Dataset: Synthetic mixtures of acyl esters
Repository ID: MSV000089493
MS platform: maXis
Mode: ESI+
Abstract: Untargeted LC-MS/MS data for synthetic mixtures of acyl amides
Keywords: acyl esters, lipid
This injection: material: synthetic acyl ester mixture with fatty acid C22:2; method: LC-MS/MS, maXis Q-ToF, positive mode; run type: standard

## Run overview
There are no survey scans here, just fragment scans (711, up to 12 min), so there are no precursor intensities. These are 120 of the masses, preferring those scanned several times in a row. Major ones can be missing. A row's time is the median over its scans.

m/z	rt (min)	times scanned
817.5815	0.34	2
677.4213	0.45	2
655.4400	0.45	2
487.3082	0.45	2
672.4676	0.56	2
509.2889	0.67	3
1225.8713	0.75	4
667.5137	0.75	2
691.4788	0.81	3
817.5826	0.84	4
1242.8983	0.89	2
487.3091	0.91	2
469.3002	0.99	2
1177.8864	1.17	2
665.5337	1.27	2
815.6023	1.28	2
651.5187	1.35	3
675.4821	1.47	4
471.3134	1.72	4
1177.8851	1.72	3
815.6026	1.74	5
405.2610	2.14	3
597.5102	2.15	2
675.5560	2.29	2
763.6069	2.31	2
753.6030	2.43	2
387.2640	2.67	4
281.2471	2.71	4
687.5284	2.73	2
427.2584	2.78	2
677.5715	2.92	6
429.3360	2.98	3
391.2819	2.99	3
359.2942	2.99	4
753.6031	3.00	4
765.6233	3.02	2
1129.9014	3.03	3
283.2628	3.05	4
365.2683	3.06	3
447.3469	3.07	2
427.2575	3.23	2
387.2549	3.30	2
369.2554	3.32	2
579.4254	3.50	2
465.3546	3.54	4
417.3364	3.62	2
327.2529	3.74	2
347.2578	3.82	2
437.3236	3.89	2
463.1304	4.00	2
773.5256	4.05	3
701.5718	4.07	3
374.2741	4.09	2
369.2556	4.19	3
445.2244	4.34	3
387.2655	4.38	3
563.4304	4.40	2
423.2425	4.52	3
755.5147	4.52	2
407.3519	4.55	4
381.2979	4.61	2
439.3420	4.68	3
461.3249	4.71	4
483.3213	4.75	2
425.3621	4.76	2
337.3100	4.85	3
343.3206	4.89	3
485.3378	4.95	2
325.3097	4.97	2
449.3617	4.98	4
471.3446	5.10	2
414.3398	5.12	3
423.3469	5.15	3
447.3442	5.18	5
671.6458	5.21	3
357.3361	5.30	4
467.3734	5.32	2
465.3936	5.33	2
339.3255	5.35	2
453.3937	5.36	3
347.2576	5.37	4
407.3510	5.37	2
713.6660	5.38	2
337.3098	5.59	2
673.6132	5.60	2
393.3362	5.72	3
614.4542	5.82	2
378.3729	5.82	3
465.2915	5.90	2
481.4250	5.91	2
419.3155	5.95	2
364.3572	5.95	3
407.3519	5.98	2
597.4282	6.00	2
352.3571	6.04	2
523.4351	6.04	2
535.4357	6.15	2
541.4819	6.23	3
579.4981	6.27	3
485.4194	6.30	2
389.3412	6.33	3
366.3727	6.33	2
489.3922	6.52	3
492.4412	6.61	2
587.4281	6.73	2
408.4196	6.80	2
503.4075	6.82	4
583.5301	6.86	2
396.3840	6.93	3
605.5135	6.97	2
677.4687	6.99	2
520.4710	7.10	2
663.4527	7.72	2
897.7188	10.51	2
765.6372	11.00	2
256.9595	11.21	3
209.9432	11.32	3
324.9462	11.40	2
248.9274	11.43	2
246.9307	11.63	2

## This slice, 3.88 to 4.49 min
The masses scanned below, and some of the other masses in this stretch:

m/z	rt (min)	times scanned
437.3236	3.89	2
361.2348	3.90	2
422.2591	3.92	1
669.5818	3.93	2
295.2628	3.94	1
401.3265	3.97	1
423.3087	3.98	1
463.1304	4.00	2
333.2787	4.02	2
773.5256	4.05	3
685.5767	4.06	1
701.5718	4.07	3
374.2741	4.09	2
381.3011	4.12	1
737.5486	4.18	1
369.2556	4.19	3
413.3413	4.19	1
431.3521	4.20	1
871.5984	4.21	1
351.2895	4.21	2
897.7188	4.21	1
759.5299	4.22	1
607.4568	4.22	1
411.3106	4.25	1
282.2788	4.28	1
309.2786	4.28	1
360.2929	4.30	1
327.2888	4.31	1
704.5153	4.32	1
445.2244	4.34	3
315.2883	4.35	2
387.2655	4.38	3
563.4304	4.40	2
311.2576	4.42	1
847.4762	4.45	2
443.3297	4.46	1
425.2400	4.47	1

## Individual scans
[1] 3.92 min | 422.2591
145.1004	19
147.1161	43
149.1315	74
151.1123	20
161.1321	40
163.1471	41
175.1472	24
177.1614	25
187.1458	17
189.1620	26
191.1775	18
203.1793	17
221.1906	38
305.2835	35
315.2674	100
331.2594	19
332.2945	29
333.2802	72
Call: Not annotated.

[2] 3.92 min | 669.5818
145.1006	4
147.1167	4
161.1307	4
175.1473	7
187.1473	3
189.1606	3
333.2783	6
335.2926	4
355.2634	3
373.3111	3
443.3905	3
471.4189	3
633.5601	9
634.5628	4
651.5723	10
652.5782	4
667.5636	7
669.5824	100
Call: Best ion formula, uncertain: C44H77O4+. Estimated probability 0.61.
Peak assignments:
- 669.5824 = precursor
- 651.5723 = C44H75O3+ (loss of H2O)
- 633.5601 = C44H73O2+ (loss of 2 H2O)
- 471.4189 = C32H55O2+ (loss of C12H22O2)
- 373.3111 = C25H41O2+
- 355.2634 = C24H35O2+
- 335.2926 = C22H39O2+
- 187.1473 = C14H19+

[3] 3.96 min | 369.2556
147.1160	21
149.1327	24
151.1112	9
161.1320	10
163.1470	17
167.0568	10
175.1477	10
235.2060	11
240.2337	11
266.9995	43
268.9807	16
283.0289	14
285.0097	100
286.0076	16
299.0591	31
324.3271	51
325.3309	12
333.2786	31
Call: Likely metal adduct ion. Estimated probability 0.88.

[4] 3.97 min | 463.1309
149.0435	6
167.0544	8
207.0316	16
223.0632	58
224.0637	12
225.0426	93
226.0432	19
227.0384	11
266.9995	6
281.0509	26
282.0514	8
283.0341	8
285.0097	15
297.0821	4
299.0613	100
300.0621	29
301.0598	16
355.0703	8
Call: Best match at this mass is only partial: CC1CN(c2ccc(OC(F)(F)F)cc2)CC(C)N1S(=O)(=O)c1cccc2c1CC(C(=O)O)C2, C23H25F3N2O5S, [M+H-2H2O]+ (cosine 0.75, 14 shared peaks).

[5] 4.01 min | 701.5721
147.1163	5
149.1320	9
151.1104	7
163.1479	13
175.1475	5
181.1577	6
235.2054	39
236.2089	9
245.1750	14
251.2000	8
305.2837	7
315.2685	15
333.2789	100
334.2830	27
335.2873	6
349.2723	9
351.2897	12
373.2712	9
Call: Best ion formula, uncertain: C44H77O6+. Estimated probability 0.78.
Peak assignments:
- 351.2897 = C22H39O3+
- 349.2723 = C22H37O3+
- 315.2685 = C22H35O+
- 305.2837 = C21H37O+
- 251.2000 = C16H27O2+
- 245.1750 = C13H25O4+
- 235.2054 = C16H27O+
- 181.1577 = C12H21O+

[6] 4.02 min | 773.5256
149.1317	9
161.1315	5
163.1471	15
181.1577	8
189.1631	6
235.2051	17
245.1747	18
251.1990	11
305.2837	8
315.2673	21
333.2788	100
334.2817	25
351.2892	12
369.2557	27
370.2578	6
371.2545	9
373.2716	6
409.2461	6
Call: No confident match or formula.

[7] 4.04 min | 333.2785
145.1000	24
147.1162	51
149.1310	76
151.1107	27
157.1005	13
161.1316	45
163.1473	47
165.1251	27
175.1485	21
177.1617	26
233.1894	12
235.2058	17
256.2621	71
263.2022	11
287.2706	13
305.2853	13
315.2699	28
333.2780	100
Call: No confident match or formula.

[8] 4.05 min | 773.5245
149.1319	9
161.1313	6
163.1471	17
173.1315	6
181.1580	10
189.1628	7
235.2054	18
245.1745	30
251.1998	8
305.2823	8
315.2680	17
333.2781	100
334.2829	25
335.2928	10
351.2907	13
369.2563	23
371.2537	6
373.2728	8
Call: By mass alone: 173.1315 C13H17+.

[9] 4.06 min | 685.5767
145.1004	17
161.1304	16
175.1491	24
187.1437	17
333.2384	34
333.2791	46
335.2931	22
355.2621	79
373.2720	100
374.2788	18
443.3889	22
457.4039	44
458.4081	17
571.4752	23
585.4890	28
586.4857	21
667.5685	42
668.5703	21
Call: Composition C44H77O5+; not identified further. Estimated probability 0.92.
Peak assignments:
- 668.5703 = C44H76O4+•
- 585.4890 = C38H65O4+ (loss of C6H12O)
- 457.4039 = C31H53O2+
- 443.3889 = C30H51O2+
- 373.2720 = C24H37O3+
- 355.2621 = C24H35O2+
- 335.2931 = C22H39O2+

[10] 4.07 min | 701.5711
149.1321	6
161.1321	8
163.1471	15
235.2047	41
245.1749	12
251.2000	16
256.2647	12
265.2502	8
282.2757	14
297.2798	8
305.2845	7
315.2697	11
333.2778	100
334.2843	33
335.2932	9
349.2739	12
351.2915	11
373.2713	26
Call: Best ion formula, uncertain: C44H77O6+. Estimated probability 0.78.
Peak assignments:
- 373.2713 = C24H37O3+
- 349.2739 = C22H37O3+
- 335.2932 = C22H39O2+
- 305.2845 = C21H37O+
- 251.2000 = C16H27O2+
- 245.1749 = C13H25O4+
- 235.2047 = C16H27O+

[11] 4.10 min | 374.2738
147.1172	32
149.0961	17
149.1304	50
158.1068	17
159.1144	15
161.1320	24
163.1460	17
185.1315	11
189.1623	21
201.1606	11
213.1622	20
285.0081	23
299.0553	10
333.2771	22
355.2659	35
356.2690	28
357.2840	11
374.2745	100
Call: By mass alone: 149.0961 C10H13O+.

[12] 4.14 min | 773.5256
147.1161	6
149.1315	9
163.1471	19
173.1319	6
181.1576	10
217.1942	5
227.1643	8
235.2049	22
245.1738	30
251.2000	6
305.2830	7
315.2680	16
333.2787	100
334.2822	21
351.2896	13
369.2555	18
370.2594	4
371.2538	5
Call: By mass alone: 173.1319 C13H17+.

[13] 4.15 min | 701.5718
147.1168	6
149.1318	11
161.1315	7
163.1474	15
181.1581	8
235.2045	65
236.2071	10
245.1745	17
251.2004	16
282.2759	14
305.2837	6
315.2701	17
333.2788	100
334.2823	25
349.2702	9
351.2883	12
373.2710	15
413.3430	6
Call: Best ion formula, uncertain: C44H77O6+. Estimated probability 0.78.
Peak assignments:
- 351.2883 = C22H39O3+
- 305.2837 = C21H37O+
- 251.2004 = C16H27O2+
- 245.1745 = C13H25O4+
- 235.2045 = C16H27O+
- 181.1581 = C12H21O+

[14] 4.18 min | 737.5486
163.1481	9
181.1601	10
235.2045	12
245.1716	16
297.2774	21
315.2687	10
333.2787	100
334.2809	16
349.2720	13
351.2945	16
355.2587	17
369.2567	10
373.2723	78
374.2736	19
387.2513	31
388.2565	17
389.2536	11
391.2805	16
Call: Unknown.

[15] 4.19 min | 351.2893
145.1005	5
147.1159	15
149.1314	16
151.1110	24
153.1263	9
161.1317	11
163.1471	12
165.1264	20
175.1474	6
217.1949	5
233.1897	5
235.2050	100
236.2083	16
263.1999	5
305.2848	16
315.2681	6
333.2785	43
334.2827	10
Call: Likely formula C22H38O3 ([M+H]+, ion C22H39O3+). Estimated probability 0.97.
Peak assignments:
- 315.2681 = C22H35O+ (loss of 2 H2O)
- 263.1999 = C17H27O2+ (loss of C5H12O)
- 235.2050 = C16H27O+ (loss of C6H12O2)
- 233.1897 = C16H25O+ (loss of C6H14O2)
- 217.1949 = C16H25+ (loss of C6H14O3)
- 165.1264 = C11H17O+ (loss of C11H22O2)

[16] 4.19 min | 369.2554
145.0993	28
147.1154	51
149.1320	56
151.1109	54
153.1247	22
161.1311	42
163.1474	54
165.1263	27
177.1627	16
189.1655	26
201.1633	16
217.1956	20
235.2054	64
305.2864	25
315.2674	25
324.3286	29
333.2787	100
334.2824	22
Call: Unknown.

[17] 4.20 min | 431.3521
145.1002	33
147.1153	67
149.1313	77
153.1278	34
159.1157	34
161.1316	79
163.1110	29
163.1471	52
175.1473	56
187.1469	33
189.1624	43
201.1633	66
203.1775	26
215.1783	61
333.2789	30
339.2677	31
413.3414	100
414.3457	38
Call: Composition C28H47O3+; not identified further. Estimated probability 1.00. Likely class: Steroids and steroid derivatives.
Peak assignments:
- 413.3414 = C28H45O2+ (loss of H2O)
- 215.1783 = C16H23+
- 201.1633 = C15H21+
- 187.1469 = C14H19+
- 163.1110 = C11H15O+
- 159.1157 = C12H15+
Chance of each structure for C28H48O4 [M+H-H2O]+:
- CCCCOC(=O)CCC(C)C1CCC2C3C(O)CC4CC(O)CCC4(C)C3CCC12C (7%)
- CC(C)COC(=O)CCC(C)C1CCC2C3C(O)CC4CC(O)CCC4(C)C3CCC12C (4%)
- CCCCOC(=O)CCC(C)C1CCC2C3CC(O)C4CC(O)CCC4(C)C3CCC12C (in silico) (3%)
- something else (86%)

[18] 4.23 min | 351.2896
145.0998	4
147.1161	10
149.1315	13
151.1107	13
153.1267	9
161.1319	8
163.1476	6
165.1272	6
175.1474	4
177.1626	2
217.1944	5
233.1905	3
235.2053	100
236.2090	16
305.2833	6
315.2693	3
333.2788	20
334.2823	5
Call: Likely formula C22H38O3 ([M+H]+, ion C22H39O3+). Estimated probability 0.97.
Peak assignments:
- 305.2833 = C21H37O+ (loss of CH2O2)
- 235.2053 = C16H27O+ (loss of C6H12O2)
- 217.1944 = C16H25+ (loss of C6H14O3)
- 165.1272 = C11H17O+ (loss of C11H22O2)

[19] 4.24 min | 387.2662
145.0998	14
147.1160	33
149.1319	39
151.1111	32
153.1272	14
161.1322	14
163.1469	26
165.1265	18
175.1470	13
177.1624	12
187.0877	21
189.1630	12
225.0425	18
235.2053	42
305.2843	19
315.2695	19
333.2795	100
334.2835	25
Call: Not annotated.

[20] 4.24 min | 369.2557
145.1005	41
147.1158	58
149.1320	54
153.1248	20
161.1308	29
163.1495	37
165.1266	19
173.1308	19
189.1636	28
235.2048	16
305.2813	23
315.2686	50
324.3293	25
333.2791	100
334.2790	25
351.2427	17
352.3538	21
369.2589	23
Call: No confident match or formula.

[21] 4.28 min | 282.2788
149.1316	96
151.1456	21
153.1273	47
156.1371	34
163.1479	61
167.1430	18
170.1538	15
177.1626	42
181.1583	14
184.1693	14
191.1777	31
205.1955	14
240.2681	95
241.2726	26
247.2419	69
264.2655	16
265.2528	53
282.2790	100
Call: Likely formula C18H35NO ([M+H]+, ion C18H36NO+). Estimated probability 0.92.
Peak assignments:
- 282.2790 = precursor
- 265.2528 = C18H33O+ (loss of NH3)
- 247.2419 = C18H31+ (loss of H2O + NH3)
- 240.2681 = C16H34N+ (loss of C2H2O)
- 205.1955 = C15H25+
- 184.1693 = C11H22NO+ (loss of C7H14)
- 181.1583 = C12H21O+ (loss of C6H15N)
- 170.1538 = C10H20NO+ (loss of C8H16)
- 167.1430 = C11H19O+ (loss of C7H17N)
- 156.1371 = C9H18NO+ (loss of C9H18)

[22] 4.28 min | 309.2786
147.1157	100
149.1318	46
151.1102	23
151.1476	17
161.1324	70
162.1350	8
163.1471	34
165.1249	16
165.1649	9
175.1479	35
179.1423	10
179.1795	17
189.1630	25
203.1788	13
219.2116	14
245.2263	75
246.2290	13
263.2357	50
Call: Composition C20H37O2+; not identified further. This ion alone may not settle the call. Estimated probability 0.97.
Peak assignments:
- 263.2357 = C18H31O+ (loss of C2H6O)
- 245.2263 = C18H29+
- 179.1795 = C13H23+ (loss of C7H14O2)
- 179.1423 = C12H19O+ (loss of C8H18O)
- 151.1476 = C11H19+ (loss of C9H18O2)

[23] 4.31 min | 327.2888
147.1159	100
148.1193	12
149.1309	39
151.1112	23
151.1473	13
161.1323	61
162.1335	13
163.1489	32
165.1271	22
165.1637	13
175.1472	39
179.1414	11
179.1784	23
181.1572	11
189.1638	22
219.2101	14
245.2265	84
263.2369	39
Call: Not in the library, but it fragments like *OC(CCC)CC(=O)O with * = one 14:1 acyl chain offset by -13.9793 = +H2 -O. Likely C20H38O3, observed as [M+H]+. Probably a carbonyl reduced to CH2; the site is not known.
Peak assignments:
- 263.2369 = C18H31O+
- 245.2265 = C18H29+
- 179.1784 = C13H23+ (loss of C7H16O3)
- 165.1637 = C12H21+ (loss of C8H18O3)
- 165.1271 = C11H17O+
- 151.1473 = C11H19+ (loss of C9H20O3)

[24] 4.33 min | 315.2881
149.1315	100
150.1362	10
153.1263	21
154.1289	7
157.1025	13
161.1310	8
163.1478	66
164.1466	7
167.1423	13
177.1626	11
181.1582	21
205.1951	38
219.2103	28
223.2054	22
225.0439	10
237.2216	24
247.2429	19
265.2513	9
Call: Likely formula C19H38O3 ([M+H]+, ion C19H39O3+). Estimated probability 0.97. Likely class: Fatty Acyls.
Peak assignments:
- 265.2513 = C18H33O+
- 237.2216 = C16H29O+
- 219.2103 = C16H27+
- 167.1423 = C11H19O+

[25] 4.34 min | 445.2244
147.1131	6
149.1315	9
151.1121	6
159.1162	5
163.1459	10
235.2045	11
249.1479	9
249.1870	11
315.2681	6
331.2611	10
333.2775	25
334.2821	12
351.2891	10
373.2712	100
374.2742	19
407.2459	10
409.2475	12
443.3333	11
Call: Neutral losses: HCl to 409.2475. By mass alone: 159.1162 C12H15+.

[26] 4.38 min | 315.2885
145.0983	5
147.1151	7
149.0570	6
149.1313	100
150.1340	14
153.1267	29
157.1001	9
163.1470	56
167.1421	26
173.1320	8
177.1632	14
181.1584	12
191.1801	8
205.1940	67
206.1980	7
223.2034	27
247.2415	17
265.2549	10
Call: Composition C19H39O3+; not identified further. This ion alone may not settle the call. Estimated probability 0.92.
Peak assignments:
- 247.2415 = C18H31+
- 167.1421 = C11H19O+

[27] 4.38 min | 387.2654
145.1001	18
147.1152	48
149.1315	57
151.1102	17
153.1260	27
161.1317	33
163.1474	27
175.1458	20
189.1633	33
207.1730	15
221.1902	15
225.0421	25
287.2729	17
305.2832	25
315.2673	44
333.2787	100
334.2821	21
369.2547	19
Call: Neutral losses: H2O to 369.2547.

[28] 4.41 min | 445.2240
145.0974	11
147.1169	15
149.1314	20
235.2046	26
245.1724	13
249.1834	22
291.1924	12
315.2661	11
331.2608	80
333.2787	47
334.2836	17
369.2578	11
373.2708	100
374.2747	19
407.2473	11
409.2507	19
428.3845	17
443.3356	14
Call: Unassigned.

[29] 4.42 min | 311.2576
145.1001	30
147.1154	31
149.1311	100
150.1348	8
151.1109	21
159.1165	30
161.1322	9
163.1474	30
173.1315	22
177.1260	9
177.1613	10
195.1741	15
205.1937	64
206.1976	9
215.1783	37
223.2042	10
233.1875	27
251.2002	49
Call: Likely formula C19H34O3 ([M+H]+, ion C19H35O3+).

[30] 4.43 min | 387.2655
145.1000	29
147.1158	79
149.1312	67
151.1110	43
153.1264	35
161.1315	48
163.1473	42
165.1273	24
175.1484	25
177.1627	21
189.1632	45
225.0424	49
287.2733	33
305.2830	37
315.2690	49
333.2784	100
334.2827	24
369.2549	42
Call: Neutral losses: H2O to 369.2549. By mass alone: 165.1273 C11H17O+.

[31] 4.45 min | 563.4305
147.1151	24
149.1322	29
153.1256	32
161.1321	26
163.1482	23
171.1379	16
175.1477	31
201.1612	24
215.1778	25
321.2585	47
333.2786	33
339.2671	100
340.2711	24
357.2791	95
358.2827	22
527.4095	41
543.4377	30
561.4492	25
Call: Likely formula C34H58O6 ([M+H]+, ion C34H59O6+).

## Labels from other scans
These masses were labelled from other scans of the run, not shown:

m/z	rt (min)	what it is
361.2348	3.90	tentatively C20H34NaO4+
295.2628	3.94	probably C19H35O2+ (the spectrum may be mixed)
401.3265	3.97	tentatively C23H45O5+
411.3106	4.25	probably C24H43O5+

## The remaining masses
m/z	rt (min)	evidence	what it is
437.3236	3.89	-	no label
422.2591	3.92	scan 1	no label
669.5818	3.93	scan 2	tentatively C44H77O4+
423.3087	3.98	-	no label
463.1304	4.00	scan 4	no label
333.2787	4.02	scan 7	no label
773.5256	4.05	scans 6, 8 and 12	no label
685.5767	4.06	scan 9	C44H77O5+
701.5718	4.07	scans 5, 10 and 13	tentatively C44H77O6+
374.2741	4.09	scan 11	no label
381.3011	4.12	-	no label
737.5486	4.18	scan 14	no label
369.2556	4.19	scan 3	probably a metal adduct ion
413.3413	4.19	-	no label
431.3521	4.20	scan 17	C28H47O3+
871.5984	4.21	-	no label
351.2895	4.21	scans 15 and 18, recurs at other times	probably C22H38O3 [M+H]+ (perhaps background, or a peak's tail)
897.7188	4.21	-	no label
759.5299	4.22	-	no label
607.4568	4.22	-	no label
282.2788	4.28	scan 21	probably C18H35NO [M+H]+
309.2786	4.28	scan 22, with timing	probably [M+H-H2O]+ of the molecule that gives 327.2888 (C20H38O3)
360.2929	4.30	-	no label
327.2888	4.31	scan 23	probably C20H38O3 [M+H]+
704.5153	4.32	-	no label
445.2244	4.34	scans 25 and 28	no label
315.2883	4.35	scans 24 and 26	probably C19H38O3 [M+H]+
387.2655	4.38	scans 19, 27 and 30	no label
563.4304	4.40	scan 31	probably C34H58O6 [M+H]+
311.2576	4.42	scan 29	probably C19H34O3 [M+H]+
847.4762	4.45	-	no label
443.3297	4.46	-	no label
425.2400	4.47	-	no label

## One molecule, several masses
- At 4.31 min, 2 masses probably come from one molecule, C20H38O3: 327.2888 [M+H]+ and 309.2786 [M+H-H2O]+.